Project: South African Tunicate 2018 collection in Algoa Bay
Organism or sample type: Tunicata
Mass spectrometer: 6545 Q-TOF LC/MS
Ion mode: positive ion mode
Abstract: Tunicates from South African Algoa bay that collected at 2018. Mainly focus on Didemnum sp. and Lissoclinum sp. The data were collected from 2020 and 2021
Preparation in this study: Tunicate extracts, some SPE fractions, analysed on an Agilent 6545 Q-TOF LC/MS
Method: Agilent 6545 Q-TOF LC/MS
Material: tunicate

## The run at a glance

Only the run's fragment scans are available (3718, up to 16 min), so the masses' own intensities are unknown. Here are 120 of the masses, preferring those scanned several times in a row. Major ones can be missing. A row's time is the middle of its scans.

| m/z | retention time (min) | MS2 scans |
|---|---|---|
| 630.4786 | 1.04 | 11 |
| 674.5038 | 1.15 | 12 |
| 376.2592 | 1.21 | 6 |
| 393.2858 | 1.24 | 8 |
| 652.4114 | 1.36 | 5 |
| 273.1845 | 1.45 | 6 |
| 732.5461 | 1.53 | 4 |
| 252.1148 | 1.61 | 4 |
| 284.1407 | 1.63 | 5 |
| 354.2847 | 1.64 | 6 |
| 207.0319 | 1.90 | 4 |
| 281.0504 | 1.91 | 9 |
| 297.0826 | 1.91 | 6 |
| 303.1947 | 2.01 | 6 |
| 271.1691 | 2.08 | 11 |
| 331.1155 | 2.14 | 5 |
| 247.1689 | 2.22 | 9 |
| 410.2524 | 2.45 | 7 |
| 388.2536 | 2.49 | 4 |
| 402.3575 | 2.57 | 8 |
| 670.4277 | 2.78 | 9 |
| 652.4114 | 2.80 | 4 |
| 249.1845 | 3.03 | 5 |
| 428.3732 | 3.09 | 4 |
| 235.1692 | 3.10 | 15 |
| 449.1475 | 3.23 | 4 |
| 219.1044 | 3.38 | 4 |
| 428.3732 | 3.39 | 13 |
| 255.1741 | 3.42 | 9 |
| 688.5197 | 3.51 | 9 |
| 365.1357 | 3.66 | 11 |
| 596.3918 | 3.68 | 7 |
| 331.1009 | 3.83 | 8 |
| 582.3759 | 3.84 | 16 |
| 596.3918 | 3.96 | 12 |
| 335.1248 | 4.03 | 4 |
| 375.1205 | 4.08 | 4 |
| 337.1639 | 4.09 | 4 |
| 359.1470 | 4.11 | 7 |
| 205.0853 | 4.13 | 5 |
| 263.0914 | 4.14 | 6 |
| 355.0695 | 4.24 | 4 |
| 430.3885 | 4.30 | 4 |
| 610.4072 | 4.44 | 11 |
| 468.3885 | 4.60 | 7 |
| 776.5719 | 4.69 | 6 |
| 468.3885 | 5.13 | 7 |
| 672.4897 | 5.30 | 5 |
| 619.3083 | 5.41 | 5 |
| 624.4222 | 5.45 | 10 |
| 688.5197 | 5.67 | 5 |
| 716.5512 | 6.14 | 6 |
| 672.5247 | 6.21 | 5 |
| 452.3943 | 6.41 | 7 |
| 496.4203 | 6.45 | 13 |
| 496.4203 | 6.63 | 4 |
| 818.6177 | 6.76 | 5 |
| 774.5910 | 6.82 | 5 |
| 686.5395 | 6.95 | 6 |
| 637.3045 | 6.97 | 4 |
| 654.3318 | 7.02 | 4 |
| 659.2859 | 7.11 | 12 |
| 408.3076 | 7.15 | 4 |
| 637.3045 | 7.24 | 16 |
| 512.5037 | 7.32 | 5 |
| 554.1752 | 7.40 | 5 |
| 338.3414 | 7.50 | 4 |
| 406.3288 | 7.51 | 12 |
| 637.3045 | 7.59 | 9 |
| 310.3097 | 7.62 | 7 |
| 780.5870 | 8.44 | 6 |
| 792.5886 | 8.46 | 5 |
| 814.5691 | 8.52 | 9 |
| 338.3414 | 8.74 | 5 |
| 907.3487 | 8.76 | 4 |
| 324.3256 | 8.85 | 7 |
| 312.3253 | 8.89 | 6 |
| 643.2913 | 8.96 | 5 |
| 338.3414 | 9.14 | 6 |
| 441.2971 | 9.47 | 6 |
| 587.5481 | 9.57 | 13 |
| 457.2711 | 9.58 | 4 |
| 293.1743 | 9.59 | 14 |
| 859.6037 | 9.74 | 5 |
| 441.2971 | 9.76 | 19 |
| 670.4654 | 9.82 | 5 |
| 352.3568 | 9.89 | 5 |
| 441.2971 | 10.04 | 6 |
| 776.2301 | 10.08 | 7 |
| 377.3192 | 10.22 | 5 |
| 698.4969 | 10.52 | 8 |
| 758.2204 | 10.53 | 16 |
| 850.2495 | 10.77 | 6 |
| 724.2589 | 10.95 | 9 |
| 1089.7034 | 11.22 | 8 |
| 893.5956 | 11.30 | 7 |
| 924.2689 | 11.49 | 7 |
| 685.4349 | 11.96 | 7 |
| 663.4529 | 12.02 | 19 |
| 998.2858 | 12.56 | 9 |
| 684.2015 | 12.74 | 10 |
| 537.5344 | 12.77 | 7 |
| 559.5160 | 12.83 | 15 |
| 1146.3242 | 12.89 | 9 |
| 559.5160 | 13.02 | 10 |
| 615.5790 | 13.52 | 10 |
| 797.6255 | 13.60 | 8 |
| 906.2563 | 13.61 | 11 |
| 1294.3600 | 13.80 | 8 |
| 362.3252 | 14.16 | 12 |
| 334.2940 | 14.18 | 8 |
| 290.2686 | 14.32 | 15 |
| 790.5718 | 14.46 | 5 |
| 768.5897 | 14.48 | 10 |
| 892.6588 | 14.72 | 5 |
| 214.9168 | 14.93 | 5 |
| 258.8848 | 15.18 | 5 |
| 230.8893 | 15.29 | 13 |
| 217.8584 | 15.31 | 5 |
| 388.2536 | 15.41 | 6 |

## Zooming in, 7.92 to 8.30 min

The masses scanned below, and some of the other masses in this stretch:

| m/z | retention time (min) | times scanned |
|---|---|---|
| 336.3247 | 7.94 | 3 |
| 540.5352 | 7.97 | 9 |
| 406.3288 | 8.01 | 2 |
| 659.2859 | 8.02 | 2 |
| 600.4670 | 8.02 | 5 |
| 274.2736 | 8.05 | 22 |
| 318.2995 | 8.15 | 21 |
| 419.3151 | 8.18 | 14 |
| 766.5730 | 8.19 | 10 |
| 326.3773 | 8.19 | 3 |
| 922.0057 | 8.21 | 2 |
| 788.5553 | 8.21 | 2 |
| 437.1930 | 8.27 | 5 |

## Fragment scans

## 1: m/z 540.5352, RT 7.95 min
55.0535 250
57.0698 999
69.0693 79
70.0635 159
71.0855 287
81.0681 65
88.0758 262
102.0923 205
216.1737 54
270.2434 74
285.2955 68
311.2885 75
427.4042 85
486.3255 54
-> The ion is C34H70NO3+. A better scan would help confirm this. Confidence 0.92.
Peak formulas, by exact mass:
- 270.2434 C16H32NO2+
- 88.0758 C4H10NO+
- 71.0855 C5H11+
- 69.0693 C5H9+
- 57.0698 C4H9+
- 55.0535 C4H7+

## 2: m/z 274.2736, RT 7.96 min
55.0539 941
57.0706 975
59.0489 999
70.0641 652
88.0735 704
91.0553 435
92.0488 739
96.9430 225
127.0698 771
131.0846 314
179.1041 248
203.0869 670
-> Ion C16H36NO2+, likely [M+H]+ of C16H35NO2; structure open.

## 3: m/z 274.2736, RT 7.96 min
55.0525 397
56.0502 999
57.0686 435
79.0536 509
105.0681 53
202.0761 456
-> The ion is C16H36NO2+. Confidence 0.95. Class: Fatty Acyls. A better scan would help confirm this.
Peak formulas, by exact mass:
- 79.0536 C6H7+

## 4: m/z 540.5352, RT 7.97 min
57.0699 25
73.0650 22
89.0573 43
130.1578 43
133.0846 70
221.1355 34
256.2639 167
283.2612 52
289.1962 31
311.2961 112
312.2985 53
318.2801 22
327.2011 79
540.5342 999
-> The ion is C34H70NO3+.

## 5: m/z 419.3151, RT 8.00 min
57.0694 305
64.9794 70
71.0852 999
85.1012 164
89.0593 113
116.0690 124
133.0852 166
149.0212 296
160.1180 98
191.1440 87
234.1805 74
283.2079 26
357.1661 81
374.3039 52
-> Ion C26H43O4+, likely [M+H]+ of C26H42O4; structure open. Confidence 0.77. Class: Benzene and substituted derivatives. A better scan would help confirm this.
Candidates for C26H42O4 [M+H]+, with the chance of each:
- Diisononyl phthalate, CC(C)CCCCCCOC(=O)c1ccccc1C(=O)OCCCCCCC(C)C 10%
- Octyl decyl phthalate, CCCCCCCCCCOC(=O)c1ccccc1C(=O)OCCCCCCCC 4%
- Bis(3,5,5-trimethylhexyl) phthalate, CC(CCOC(=O)c1ccccc1C(=O)OCCC(C)CC(C)(C)C)CC(C)(C)C 3%
- CC(C)CCCCCCCCOC(=O)c1ccccc1C(=O)OCCCCC(C)C 3%
- none of these 80%
Peak formulas, by exact mass:
- 85.1012 C6H13+
- 71.0852 C5H11+
- 57.0694 C4H9+

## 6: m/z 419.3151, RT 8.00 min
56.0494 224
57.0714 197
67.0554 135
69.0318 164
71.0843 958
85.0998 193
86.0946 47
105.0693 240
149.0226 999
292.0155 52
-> The ion is C26H43O4+. A better scan would help confirm this.

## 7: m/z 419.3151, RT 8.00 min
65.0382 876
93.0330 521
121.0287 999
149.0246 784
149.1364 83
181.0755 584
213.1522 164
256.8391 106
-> The ion is C26H43O4+. Confidence 0.97. Class: Benzene and substituted derivatives. A better scan would help confirm this.
Candidates for C26H42O4 [M+H]+, with the chance of each:
- Maxacalcitol, C=C1C(=CC=C2CCCC3(C)C2CCC3C(C)OCCC(C)(C)O)CC(O)CC1O 22%
- Diisononyl phthalate, CC(C)CCCCCCOC(=O)c1ccccc1C(=O)OCCCCCCC(C)C 8%
- bis(4,6-dimethylheptyl) benzene-1,2-dicarboxylate, CC(C)CC(C)CCCOC(=O)c1ccccc1C(=O)OCCCC(C)CC(C)C 4%
- Octyl decyl phthalate, CCCCCCCCCCOC(=O)c1ccccc1C(=O)OCCCCCCCC 4%
- none of these 62%
Peak formulas, by exact mass:
- 121.0287 C7H5O2+
- 93.0330 C6H5O+
- 65.0382 C5H5+

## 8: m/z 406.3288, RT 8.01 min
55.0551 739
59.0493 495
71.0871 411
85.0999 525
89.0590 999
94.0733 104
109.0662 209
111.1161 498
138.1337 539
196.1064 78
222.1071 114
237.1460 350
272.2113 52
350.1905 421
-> By mass alone: 111.1161 C8H15+, 89.0590 C4H9O2+, 59.0493 C3H7O+. Commonly read as 89.0590 (polyethylene glycol unit), though other structures fit. No confident formula. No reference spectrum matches.

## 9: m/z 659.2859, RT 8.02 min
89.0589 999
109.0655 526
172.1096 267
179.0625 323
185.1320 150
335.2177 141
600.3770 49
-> By mass alone: 109.0655 C7H9O+, 89.0589 C4H9O2+. Commonly read as 89.0589 (polyethylene glycol unit), though other structures fit. No confident formula. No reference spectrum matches.

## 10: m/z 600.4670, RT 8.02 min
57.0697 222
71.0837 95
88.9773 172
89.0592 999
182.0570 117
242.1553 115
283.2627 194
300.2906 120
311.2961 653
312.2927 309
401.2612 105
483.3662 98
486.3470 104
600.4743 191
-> Likely Polidocanol, CCCCCCCCCCCCOCCOCCOCCOCCOCCOCCOCCOCCOCCO or a close isomer (C30H62O10, [M+NH4]+). Confidence 0.87.
Peak formulas, by exact mass:
- 600.4743 C30H66NO10+ (precursor)
- 483.3662 C28H51O6+
- 300.2906 C18H38NO2+
- 283.2627 C18H35O2+
- 182.0570 C9H10O4+•
- 89.0592 C4H9O2+
- 57.0697 C4H9+

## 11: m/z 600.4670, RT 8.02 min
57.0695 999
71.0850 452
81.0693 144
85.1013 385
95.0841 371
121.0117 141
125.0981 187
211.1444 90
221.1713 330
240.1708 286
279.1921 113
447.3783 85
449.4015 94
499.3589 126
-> Tentative composition C34H66NO5S+. Confidence 0.53.
Peak formulas, by exact mass:
- 85.1013 C6H13+
- 81.0693 C6H9+
- 71.0850 C5H11+
- 57.0695 C4H9+

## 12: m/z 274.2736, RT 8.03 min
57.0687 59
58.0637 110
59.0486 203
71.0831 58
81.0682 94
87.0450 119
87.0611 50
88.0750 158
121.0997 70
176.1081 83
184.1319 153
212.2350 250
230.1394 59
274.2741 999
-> Tentative composition C16H36NO2+.

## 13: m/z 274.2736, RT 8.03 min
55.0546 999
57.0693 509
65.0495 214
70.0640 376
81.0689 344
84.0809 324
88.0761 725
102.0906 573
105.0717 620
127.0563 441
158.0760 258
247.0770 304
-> The ion is C16H36NO2+. Confidence 0.99.
Peak formulas, by exact mass:
- 102.0906 C5H12NO+
- 88.0761 C4H10NO+
- 84.0809 C5H10N+
- 81.0689 C6H9+
- 57.0693 C4H9+
- 55.0546 C4H7+

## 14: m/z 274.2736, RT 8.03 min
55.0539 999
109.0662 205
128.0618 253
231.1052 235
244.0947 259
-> The ion is C16H36NO2+. A better scan would help confirm this. Confidence 0.97.
Peak formulas, by exact mass:
- 55.0539 C4H7+

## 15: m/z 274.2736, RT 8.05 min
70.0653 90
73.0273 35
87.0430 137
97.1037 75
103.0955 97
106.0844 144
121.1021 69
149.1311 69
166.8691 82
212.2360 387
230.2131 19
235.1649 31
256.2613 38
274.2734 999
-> The ion is C16H36NO2+.

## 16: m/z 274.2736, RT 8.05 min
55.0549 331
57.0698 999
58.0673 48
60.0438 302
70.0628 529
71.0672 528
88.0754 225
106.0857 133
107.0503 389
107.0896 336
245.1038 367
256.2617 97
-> The ion is C16H36NO2+. A better scan would help confirm this.

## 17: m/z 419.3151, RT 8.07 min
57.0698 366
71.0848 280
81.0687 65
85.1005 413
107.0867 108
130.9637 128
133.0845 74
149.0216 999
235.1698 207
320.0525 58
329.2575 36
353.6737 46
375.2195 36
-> Ion C26H43O4+, likely [M+H]+ of C26H42O4; structure open. Confidence 0.93. Class: Benzene and substituted derivatives. A better scan would help confirm this.
Peak formulas, by exact mass:
- 235.1698 C15H23O2+
- 85.1005 C6H13+
- 71.0848 C5H11+
- 57.0698 C4H9+

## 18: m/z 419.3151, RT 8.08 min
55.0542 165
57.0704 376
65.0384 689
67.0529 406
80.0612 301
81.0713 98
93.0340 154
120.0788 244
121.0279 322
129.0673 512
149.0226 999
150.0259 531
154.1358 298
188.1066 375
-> Ion C26H43O4+, likely [M+H]+ of C26H42O4; structure open. Confidence 0.83. Class: Benzene and substituted derivatives.
Candidates for C26H42O4 [M+H]+, with the chance of each:
- Diisononyl phthalate, CC(C)CCCCCCOC(=O)c1ccccc1C(=O)OCCCCCCC(C)C 11%
- Octyl decyl phthalate, CCCCCCCCCCOC(=O)c1ccccc1C(=O)OCCCCCCCC 5%
- Bis(3,5,5-trimethylhexyl) phthalate, CC(CCOC(=O)c1ccccc1C(=O)OCCC(C)CC(C)(C)C)CC(C)(C)C 3%
- none of these 81%
Peak formulas, by exact mass:
- 149.0226 C8H5O3+
- 121.0279 C7H5O2+
- 93.0340 C6H5O+
- 65.0384 C5H5+
- 57.0704 C4H9+
- 55.0542 C4H7+

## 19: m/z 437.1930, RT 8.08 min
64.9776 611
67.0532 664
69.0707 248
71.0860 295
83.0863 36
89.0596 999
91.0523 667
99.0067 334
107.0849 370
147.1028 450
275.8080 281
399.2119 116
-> Tentative composition C24H30NaO6+. A better scan would help confirm this. Confidence 0.87.
Candidates for C24H30O6 [M+Na]+, with the chance of each:
- Eplerenone, COC(=O)C1CC2=CC(=O)CCC2(C)C23OC2CC2(C)C(CCC24CCC(=O)O4)C13 26%
- none of these 74%
Peak formulas, by exact mass:
- 107.0849 C8H11+
- 99.0067 C4H3O3+
- 71.0860 C5H11+
- 69.0707 C5H9+
- 67.0532 C5H7+

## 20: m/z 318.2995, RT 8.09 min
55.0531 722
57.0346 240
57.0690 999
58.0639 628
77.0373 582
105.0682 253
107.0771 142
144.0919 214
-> Tentative composition C18H40NO3+.

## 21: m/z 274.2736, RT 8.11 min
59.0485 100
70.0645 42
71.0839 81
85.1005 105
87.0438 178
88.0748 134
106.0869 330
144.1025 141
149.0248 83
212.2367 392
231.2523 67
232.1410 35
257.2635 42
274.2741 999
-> Ion C16H36NO2+, likely [M+H]+ of C16H35NO2; structure open. Confidence 0.82.
Candidates, with the chance of each:
- Lauryldiethanolamine, CCCCCCCCCCCCN(CCO)CCO as [M+H]+ 24%
- Palmitic acid, CCCCCCCCCCCCCCCC(=O)O as [M+NH4]+ 13%
- none of these 63%
Peak formulas, by exact mass:
- 274.2741 C16H36NO2+ (precursor)
- 212.2367 C14H30N+
- 106.0869 C4H12NO2+
- 88.0748 C4H10NO+
- 87.0438 C4H7O2+
- 85.1005 C6H13+
- 70.0645 C4H8N+
- 59.0485 C3H7O+

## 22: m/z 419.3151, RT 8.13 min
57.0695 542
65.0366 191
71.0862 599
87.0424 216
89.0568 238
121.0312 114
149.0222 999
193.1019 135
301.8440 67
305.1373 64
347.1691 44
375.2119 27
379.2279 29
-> [M+H]+ of C26H42O4; a weak lead is Diisononyl phthalate, CC(C)CCCCCCOC(=O)c1ccccc1C(=O)OCCCCCCC(C)C or something close to it. A better scan would help confirm this. Confidence 0.65.
Candidates for C26H42O4 [M+H]+, with the chance of each:
- Diisononyl phthalate, CC(C)CCCCCCOC(=O)c1ccccc1C(=O)OCCCCCCC(C)C 34%
- Bis(3,5,5-trimethylhexyl) phthalate, CC(CCOC(=O)c1ccccc1C(=O)OCCC(C)CC(C)(C)C)CC(C)(C)C 8%
- CC(C)CCCCCCCOC(=O)c1ccccc1C(=O)OCCCCCC(C)C 6%
- Dinonyl phthalate, CCCCCCCCCOC(=O)c1ccccc1C(=O)OCCCCCCCCC 3%
- bis(2,6-dimethylheptyl) benzene-1,2-dicarboxylate, CC(C)CCCC(C)COC(=O)c1ccccc1C(=O)OCC(C)CCCC(C)C 3%
- none of these 46%
Peak formulas, by exact mass:
- 193.1019 C15H13+
- 149.0222 C8H5O3+
- 71.0862 C5H11+
- 57.0695 C4H9+

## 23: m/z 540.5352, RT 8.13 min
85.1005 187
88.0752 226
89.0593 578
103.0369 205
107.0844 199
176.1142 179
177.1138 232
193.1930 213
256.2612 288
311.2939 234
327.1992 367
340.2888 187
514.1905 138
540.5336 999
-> Tentative composition C34H70NO3+.

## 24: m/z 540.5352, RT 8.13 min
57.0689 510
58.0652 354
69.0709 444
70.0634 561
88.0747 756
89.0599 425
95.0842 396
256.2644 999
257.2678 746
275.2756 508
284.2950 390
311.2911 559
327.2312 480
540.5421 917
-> By mass alone: 89.0599 C4H9O2+, 58.0652 C3H8N+. Commonly read as 89.0599 (polyethylene glycol unit), though other structures fit. No confident formula. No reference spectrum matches.

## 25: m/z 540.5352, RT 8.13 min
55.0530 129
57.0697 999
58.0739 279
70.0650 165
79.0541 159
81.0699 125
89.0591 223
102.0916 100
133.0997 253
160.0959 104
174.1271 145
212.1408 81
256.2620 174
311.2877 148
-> Tentative composition C34H70NO3+. Confidence 0.76.
Peak formulas, by exact mass:
- 256.2620 C16H34NO+
- 160.0959 C7H14NO3+
- 102.0916 C5H12NO+
- 81.0699 C6H9+
- 79.0541 C6H7+
- 70.0650 C4H8N+
- 57.0697 C4H9+

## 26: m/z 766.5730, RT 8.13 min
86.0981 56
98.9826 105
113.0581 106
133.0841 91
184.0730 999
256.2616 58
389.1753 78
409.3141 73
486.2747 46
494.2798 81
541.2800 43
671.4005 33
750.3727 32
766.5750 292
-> Level 3: PC O-36:5 | C44H80NO7P | [M+H]+.
Peak formulas, by exact mass:
- 766.5750 C44H81NO7P+ (precursor)
- 184.0730 C5H15NO4P+

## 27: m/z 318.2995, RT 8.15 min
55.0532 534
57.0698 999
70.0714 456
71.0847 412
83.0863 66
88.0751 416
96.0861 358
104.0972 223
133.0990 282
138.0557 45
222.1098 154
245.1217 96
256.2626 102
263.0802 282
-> The ion is C18H40NO3+.

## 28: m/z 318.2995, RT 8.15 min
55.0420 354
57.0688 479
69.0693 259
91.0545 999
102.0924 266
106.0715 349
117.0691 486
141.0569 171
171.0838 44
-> Tentative composition C18H40NO3+.

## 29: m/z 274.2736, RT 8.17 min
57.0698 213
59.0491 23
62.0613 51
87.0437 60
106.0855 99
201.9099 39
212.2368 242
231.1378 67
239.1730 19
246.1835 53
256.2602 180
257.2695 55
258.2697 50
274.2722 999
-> Ion C16H36NO2+, likely [M+H]+ of C16H35NO2; structure open. Confidence 0.79.
Candidates for C16H35NO2 [M+H]+, with the chance of each:
- Lauryldiethanolamine, CCCCCCCCCCCCN(CCO)CCO 44%
- 3-(tridecylamino)propane-1,2-diol, CCCCCCCCCCCCCNCC(O)CO 4%
- none of these 52%
Peak formulas, by exact mass:
- 274.2722 C16H36NO2+ (precursor)
- 212.2368 C14H30N+
- 106.0855 C4H12NO2+
- 87.0437 C4H7O2+
- 59.0491 C3H7O+
- 57.0698 C4H9+

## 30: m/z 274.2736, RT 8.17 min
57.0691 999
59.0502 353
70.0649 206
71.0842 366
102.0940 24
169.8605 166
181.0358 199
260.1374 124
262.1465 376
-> Ion C16H36NO2+, likely [M+H]+ of C16H35NO2; structure open.

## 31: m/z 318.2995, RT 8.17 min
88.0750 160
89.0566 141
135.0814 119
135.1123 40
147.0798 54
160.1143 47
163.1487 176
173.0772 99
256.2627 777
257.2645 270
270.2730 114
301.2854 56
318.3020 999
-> Tentative composition C18H40NO3+. Confidence 0.52.
Peak formulas, by exact mass:
- 318.3020 C18H40NO3+ (precursor)
- 256.2627 C16H34NO+
- 163.1487 C12H19+
- 88.0750 C4H10NO+

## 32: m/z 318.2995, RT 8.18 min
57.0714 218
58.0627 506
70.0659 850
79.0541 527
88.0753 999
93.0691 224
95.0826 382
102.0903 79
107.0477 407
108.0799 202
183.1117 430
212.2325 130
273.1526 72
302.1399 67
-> Ion C18H40NO3+, likely [M+H]+ of C18H39NO3; structure open. Confidence 0.77.
Peak formulas, by exact mass:
- 108.0799 C7H10N+
- 102.0903 C5H12NO+
- 93.0691 C7H9+
- 88.0753 C4H10NO+
- 79.0541 C6H7+
- 70.0659 C4H8N+

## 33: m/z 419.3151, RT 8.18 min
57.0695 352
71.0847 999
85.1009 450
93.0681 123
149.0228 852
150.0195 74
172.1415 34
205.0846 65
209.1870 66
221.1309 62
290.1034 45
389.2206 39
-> By mass alone: 85.1009 C6H13+, 71.0847 C5H11+, 57.0695 C4H9+. No confident formula. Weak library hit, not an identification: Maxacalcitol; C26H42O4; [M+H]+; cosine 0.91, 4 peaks.

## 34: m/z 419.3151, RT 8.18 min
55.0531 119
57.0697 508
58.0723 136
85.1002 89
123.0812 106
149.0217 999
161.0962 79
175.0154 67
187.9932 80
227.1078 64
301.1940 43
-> Ion C26H43O4+, likely [M+H]+ of C26H42O4; structure open. Much of the strong signal is not assigned to this ion.

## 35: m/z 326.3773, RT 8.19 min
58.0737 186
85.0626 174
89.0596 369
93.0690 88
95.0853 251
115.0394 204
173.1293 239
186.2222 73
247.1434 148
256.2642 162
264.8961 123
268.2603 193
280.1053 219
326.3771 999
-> By mass alone: 115.0394 C5H7O3+, 95.0853 C7H11+, 93.0690 C7H9+, 89.0596 C4H9O2+. Commonly read as 89.0596 (polyethylene glycol unit), though other structures fit. No confident formula. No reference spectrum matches.

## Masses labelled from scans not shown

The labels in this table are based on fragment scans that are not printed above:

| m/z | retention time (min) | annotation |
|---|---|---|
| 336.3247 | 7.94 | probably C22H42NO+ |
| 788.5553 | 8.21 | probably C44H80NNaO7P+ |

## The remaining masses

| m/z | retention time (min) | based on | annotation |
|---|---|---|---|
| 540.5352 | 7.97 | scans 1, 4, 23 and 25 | probably C34H70NO3+ |
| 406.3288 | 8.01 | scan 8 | unknown |
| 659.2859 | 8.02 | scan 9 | unknown |
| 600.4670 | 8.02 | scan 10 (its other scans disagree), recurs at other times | likely Polidocanol or an isomer, C30H62O10 [M+NH4]+, usually a lab contaminant (perhaps background, or a peak's tail) |
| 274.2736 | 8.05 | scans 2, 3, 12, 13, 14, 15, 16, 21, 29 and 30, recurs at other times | probably C16H35NO2 [M+H]+ (perhaps background, or a peak's tail) |
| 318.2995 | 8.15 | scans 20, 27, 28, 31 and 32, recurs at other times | probably C18H39NO3 [M+H]+ (perhaps background, or a peak's tail) |
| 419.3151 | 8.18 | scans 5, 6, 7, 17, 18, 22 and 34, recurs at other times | tentatively Diisononyl phthalate or an isomer, C26H42O4 [M+H]+, usually a lab contaminant (perhaps background, or a peak's tail) |
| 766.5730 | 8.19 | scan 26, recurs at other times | PC O-36:5, C44H80NO7P [M+H]+ (perhaps background, or a peak's tail) |
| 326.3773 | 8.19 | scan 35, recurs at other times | unknown (perhaps background, or a peak's tail) |
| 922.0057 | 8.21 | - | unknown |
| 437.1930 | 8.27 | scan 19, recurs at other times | tentatively C24H30NaO6+ (perhaps background, or a peak's tail) |